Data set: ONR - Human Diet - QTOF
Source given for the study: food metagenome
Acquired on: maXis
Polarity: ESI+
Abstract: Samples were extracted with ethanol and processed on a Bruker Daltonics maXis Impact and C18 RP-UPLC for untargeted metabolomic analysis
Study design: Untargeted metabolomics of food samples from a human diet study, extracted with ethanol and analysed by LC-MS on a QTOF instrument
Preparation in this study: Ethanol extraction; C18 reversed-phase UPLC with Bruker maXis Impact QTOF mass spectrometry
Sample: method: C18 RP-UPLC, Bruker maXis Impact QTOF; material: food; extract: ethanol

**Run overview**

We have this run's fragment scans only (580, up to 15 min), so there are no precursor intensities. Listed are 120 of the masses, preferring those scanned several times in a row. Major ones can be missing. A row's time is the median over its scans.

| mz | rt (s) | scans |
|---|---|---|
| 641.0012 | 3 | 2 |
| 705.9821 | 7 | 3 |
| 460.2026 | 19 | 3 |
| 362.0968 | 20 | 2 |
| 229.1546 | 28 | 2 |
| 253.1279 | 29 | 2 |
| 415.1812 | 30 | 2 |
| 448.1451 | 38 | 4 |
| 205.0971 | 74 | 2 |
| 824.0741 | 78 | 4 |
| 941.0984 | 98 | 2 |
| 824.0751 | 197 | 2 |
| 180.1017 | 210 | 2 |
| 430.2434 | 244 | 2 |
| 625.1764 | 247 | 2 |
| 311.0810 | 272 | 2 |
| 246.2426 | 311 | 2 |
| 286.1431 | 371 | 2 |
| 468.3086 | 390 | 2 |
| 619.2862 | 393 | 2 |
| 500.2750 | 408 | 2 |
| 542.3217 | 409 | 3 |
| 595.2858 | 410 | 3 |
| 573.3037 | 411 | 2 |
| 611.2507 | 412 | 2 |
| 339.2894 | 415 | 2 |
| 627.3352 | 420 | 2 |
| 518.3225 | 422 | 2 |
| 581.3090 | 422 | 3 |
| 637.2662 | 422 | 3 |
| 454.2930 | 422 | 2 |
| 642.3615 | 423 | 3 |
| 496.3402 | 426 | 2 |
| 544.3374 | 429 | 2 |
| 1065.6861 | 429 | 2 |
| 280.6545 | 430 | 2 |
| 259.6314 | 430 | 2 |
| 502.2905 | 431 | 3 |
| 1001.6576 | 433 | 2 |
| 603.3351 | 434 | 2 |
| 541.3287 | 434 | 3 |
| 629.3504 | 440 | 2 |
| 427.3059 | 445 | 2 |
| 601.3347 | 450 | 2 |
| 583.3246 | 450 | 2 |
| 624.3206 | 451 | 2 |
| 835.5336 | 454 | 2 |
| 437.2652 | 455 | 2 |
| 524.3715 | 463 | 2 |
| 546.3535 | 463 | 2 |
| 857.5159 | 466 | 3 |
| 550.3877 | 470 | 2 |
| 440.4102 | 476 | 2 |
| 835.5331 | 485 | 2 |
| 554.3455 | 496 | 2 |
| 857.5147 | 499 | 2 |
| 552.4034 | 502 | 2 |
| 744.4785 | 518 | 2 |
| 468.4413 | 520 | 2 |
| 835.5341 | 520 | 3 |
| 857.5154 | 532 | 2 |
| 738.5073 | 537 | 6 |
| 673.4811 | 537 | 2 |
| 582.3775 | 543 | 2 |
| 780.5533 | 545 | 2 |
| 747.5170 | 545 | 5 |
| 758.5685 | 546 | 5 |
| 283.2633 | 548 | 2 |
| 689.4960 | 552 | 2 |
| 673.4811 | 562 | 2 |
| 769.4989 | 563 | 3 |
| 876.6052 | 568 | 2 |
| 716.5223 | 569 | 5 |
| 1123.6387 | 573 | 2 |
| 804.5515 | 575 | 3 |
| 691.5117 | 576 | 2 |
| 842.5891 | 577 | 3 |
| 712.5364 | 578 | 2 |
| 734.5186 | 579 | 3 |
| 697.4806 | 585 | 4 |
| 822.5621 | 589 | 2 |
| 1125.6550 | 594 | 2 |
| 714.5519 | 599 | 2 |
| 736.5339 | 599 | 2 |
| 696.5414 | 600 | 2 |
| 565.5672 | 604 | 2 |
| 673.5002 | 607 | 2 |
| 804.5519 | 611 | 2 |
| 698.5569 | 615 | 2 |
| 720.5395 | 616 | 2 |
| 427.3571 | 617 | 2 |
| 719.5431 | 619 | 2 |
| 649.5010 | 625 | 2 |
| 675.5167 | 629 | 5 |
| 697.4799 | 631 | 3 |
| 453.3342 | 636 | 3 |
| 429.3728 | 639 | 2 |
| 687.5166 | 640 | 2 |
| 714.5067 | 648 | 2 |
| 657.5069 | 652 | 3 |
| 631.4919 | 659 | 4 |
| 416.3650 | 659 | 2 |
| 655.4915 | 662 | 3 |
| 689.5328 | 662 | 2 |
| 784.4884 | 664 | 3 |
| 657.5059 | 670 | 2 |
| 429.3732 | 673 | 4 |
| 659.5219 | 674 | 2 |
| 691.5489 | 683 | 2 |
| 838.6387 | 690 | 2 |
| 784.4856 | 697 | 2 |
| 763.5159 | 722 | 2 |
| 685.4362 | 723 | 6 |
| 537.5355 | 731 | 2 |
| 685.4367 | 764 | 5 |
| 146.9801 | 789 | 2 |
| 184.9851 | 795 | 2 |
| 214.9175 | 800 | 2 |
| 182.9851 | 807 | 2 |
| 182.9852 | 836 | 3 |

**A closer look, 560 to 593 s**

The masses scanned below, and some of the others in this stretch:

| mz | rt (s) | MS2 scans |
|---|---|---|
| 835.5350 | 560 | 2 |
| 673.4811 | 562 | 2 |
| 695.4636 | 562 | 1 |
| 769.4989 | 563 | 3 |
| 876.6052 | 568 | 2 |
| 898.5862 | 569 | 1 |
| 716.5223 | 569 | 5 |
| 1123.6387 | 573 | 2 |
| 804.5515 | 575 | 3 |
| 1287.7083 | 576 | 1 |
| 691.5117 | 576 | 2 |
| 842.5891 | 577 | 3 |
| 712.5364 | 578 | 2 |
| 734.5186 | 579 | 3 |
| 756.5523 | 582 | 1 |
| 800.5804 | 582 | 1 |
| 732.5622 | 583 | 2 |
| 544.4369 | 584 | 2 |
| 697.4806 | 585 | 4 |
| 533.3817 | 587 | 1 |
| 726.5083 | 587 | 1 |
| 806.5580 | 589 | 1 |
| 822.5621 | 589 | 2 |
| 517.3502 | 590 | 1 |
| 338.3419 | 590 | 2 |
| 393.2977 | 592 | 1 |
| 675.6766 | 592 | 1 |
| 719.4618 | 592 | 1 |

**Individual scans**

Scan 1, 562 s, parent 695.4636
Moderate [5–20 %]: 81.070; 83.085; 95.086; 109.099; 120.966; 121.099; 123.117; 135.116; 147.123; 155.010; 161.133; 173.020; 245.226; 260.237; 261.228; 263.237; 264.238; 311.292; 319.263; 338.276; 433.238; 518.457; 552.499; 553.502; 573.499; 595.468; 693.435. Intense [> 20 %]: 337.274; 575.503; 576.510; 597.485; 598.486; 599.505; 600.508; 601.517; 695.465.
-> Composition C37H69NaO8P+; not identified further.

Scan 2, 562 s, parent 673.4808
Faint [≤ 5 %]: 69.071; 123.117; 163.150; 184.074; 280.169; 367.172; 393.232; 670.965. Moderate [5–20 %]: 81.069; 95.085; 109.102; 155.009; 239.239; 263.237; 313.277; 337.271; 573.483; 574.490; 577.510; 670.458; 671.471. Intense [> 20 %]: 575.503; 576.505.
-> C37H70O8P+; most likely C37H69O8P as [M+H]+. No structure assigned. (p = 0.84). Class: Glycerophospholipids. This scan alone may not settle the call.
Peak formulas, by exact mass:
  95.085 = C7H11+
  109.102 = C8H13+
  155.009 = C3H8O5P+
  263.237 = C18H31O+
  575.503 = C37H67O4+ (H3PO4 lost)

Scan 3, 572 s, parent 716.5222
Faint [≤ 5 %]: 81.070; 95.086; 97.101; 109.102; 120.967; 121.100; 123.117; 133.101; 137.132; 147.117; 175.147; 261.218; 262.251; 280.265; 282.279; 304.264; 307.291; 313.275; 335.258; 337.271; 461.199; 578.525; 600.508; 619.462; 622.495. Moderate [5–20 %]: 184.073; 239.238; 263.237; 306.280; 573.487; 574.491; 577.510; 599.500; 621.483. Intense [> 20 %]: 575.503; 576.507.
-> Composition C39H75NO8P+; not identified further. (p = 1.00). Class: Glycerophospholipids.
Peak formulas, by exact mass:
  95.086 = C7H11+
  109.102 = C8H13+
  184.073 = C5H15NO4P+
  263.237 = C18H31O+
  304.264 = C20H34NO+
  573.487 = C37H65O4+
  575.503 = C37H67O4+ (C2H8NO4P lost)
  621.483 = C34H70O7P+ (C5H5NO lost)

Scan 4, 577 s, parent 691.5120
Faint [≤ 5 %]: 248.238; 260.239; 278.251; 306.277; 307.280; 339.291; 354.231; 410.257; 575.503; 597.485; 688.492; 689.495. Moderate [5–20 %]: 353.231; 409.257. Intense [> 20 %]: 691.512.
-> Ion formula probably C39H72NaO8+.
Peak formulas, by exact mass:
  353.231 = C18H34NaO5+
  409.257 = C21H38NaO6+
  691.512 = C39H72NaO8+ (precursor)

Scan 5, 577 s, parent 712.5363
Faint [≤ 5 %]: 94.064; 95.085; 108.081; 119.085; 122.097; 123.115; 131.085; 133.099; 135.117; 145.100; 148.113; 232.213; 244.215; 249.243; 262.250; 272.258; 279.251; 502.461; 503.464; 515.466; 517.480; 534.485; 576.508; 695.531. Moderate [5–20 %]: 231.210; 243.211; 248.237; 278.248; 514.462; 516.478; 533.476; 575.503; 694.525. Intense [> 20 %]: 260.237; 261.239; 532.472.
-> A weak lead: HexCer 34:3;O3, C40H73NO9, [M+H]+. (p = 0.60).
Peak formulas, by exact mass:
  231.210 = C17H27+
  243.211 = C18H27+
  248.237 = C17H30N+
  260.237 = C18H30N+
  272.258 = C16H34NO2+
  278.248 = C18H32NO+
  502.461 = C33H60NO2+
  514.462 = C34H60NO2+ (C6H14O7 lost)
  516.478 = C34H62NO2+ (C6H12O7 lost)
  532.472 = C34H62NO3+ (C6H12O6 lost)
  575.503 = C37H67O4+ (C3H7NO5 lost)
  694.525 = C40H72NO8+ (H2O lost)

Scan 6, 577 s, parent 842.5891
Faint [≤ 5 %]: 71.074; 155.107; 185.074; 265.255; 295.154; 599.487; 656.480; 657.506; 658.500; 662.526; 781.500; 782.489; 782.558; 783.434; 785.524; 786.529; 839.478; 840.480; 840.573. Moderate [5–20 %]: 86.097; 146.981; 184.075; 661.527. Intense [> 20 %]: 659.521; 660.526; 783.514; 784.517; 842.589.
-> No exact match. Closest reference: PC 36:2 ([M+Na]+ 808.5827), shifted by +34.0055 (+H2O2). Likely C44H86NO10P, observed as [M+Na]+. The link is tentative.
Peak formulas, by exact mass:
  86.097 = C5H12N+
  146.981 = C2H5NaO4P+
  659.521 = C39H72NaO6+ (C5H14NO4P lost)
  783.514 = C41H77NaO10P+ (C3H9N lost)
  842.589 = C44H86NNaO10P+ (precursor)

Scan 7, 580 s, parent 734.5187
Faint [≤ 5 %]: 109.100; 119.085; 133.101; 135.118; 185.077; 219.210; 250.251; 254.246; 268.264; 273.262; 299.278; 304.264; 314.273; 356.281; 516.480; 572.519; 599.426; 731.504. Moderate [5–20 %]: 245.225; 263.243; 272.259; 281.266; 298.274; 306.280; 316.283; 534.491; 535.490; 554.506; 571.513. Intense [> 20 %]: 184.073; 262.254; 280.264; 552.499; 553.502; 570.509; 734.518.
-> Appears at about the same time as scan 5, and the two masses fit one molecule, C40H73NO9, as [M+H]+ there and [M+Na]+ here. A weak lead: HexCer 34:3;O3, C40H73NO9, [M+Na]+. This ion alone may not settle the call. (p = 0.54).
Peak formulas, by exact mass:
  280.264 = C18H34NO+
  298.274 = C18H36NO2+
  552.499 = C34H66NO4+ (C6H7NaO5 lost)
  570.509 = C34H68NO5+ (C6H5NaO4 lost)
  734.518 = C40H73NNaO9+ (precursor)

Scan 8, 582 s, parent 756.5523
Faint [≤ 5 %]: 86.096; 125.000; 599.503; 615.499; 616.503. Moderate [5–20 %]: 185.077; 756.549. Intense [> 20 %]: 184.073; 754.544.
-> [M+H]+ of PC 34:3, C42H78NO8P (rule-based lipid annotation).
Peak formulas, by exact mass:
  184.073 = C5H15NO4P+
  615.499 = C39H67O5+

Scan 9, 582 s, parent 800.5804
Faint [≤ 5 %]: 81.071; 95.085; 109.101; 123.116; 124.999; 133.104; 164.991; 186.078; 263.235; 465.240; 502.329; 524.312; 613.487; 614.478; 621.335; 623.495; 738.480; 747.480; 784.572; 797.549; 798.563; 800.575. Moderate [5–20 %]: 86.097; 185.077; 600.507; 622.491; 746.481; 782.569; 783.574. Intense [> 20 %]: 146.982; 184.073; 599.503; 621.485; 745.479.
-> A weak lead: PC 36:3;O, C44H82NO9P, [M+H]+. (p = 0.56).
Peak formulas, by exact mass:
  86.097 = C5H12N+
  184.073 = C5H15NO4P+
  599.503 = C39H67O4+
  621.485 = C34H70O7P+ (C10H13NO2 lost)
  782.569 = C44H81NO8P+ (H2O lost)
  800.575 = C44H83NO9P+ (precursor)

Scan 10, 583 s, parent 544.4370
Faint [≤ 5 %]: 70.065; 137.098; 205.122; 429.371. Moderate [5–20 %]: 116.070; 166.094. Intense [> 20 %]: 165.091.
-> Composition C34H58NO4+; not identified further. (p = 0.95). Class: Prenol lipids.
Peak formulas, by exact mass:
  116.070 = C5H10NO2+
  165.091 = C10H13O2+

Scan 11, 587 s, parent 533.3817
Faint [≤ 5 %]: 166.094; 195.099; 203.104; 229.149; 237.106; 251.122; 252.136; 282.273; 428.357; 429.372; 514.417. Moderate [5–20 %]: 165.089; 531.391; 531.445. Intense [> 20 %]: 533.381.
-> Ion formula probably C32H53O6+. This scan alone may not settle the call.

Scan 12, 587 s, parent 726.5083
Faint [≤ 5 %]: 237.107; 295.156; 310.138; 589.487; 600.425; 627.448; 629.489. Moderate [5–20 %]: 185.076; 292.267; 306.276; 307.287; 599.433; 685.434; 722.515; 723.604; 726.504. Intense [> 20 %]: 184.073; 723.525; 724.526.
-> Fragments are those of a phosphatidylcholine. Mass fits PC 32:4, C40H72NO8P, as [M+H]+.
Peak formulas, by exact mass:
  184.073 = C5H15NO4P+
  726.504 = C40H73NO8P+ (precursor)

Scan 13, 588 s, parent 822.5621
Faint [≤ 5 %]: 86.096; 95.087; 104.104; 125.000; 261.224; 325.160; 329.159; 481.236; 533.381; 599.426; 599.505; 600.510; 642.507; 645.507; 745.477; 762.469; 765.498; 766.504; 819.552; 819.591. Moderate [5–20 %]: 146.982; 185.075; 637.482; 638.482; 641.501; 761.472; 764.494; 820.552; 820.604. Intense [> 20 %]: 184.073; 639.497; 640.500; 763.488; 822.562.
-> Composition C44H82NNaO9P+; not identified further. (p = 0.93). Class: Glycerophospholipids.
Peak formulas, by exact mass:
  86.096 = C5H12N+
  146.982 = C2H5NaO4P+
  637.482 = C41H65O5+
  763.488 = C41H73NaO9P+ (C3H9N lost)
  822.562 = C44H82NNaO9P+ (precursor)

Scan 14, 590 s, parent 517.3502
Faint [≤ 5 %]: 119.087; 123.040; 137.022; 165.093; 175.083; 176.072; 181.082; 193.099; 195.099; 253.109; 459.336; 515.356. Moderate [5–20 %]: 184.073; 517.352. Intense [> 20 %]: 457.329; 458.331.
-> C29H50NaO6+; most likely C29H50O6 as [M+Na]+. No structure assigned. (p = 0.97). Class: Steroids and steroid derivatives.
Peak formulas, by exact mass:
  457.329 = C27H46NaO4+ (C2H4O2 lost)
  517.352 = C29H50NaO6+ (precursor)

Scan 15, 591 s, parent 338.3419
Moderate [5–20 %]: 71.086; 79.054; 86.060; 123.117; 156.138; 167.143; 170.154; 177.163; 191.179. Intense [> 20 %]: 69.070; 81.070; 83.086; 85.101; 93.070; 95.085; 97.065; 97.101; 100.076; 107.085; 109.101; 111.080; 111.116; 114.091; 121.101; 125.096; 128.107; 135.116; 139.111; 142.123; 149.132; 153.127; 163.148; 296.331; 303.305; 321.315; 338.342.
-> Composition C22H44NO+; not identified further. (p = 1.00). Class: Fatty Acyls.
Peak formulas, by exact mass:
  69.070 = C5H9+
  71.086 = C5H11+
  79.054 = C6H7+
  81.070 = C6H9+
  83.086 = C6H11+
  85.101 = C6H13+
  86.060 = C4H8NO+
  93.070 = C7H9+
  95.085 = C7H11+
  97.065 = C6H9O+
  97.101 = C7H13+
  100.076 = C5H10NO+
  107.085 = C8H11+
  109.101 = C8H13+
  111.080 = C7H11O+
  111.116 = C8H15+
  114.091 = C6H12NO+
  121.101 = C9H13+
  123.117 = C9H15+
  125.096 = C8H13O+
  128.107 = C7H14NO+
  135.116 = C10H15+
  139.111 = C9H15O+ (C13H29N lost)
  142.123 = C8H16NO+ (C14H28 lost)
  149.132 = C11H17+
  153.127 = C10H17O+ (C12H27N lost)
  156.138 = C9H18NO+ (C13H26 lost)
  163.148 = C12H19+
  167.143 = C11H19O+ (C11H25N lost)
  170.154 = C10H20NO+ (C12H24 lost)
  177.163 = C13H21+
  296.331 = C20H42N+ (C2H2O lost)
  303.305 = C22H39+ (H2O + NH3 lost)
  321.315 = C22H41O+ (NH3 lost)
  338.342 = C22H44NO+ (precursor)

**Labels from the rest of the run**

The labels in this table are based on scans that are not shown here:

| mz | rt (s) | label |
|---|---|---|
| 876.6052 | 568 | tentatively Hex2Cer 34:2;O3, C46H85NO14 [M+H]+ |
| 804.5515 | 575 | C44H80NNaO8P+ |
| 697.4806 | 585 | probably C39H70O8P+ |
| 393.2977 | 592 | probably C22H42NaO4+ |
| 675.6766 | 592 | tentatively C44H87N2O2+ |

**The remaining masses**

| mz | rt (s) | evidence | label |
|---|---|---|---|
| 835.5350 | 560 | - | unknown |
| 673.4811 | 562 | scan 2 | probably C37H69O8P [M+H]+ |
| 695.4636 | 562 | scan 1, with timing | probably [M+Na]+ of the molecule that gives 673.4811 (C37H69O8P) |
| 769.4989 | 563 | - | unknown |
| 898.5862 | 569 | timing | probably [M+Na]+ of the molecule that gives 876.6052 (tentatively Hex2Cer 34:2;O3) |
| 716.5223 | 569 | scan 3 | C39H75NO8P+ |
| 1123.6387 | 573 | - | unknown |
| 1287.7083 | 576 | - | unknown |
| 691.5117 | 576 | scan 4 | tentatively C39H72NaO8+ |
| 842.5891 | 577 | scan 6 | probably C44H86NO10P [M+Na]+ |
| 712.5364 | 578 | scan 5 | tentatively HexCer 34:3;O3, C40H73NO9 [M+H]+ |
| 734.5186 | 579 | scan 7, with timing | probably [M+Na]+ of the molecule that gives 712.5364 (tentatively HexCer 34:3;O3) |
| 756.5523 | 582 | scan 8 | PC 34:3, C42H78NO8P [M+H]+ |
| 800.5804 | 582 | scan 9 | tentatively PC 36:3;O, C44H82NO9P [M+H]+ |
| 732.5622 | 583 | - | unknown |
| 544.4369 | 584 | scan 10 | C34H58NO4+ |
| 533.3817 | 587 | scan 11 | tentatively C32H53O6+ |
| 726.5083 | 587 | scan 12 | PC 32:4, C40H72NO8P [M+H]+ |
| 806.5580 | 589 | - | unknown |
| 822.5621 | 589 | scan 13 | C44H82NNaO9P+ |
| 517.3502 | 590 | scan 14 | probably C29H50O6 [M+Na]+ |
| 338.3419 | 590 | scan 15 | C22H44NO+ |
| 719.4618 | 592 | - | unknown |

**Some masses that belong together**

- At 562 s, 2 masses probably come from one molecule, C37H69O8P: 673.4811 [M+H]+ and 695.4636 [M+Na]+.
- At 568 s, 2 masses probably come from one molecule, tentatively Hex2Cer 34:2;O3 (C46H85NO14): 876.6052 [M+H]+ and 898.5862 [M+Na]+.
- At 578 s, 2 masses probably come from one molecule, tentatively HexCer 34:3;O3 (C40H73NO9): 712.5364 [M+H]+ and 734.5186 [M+Na]+.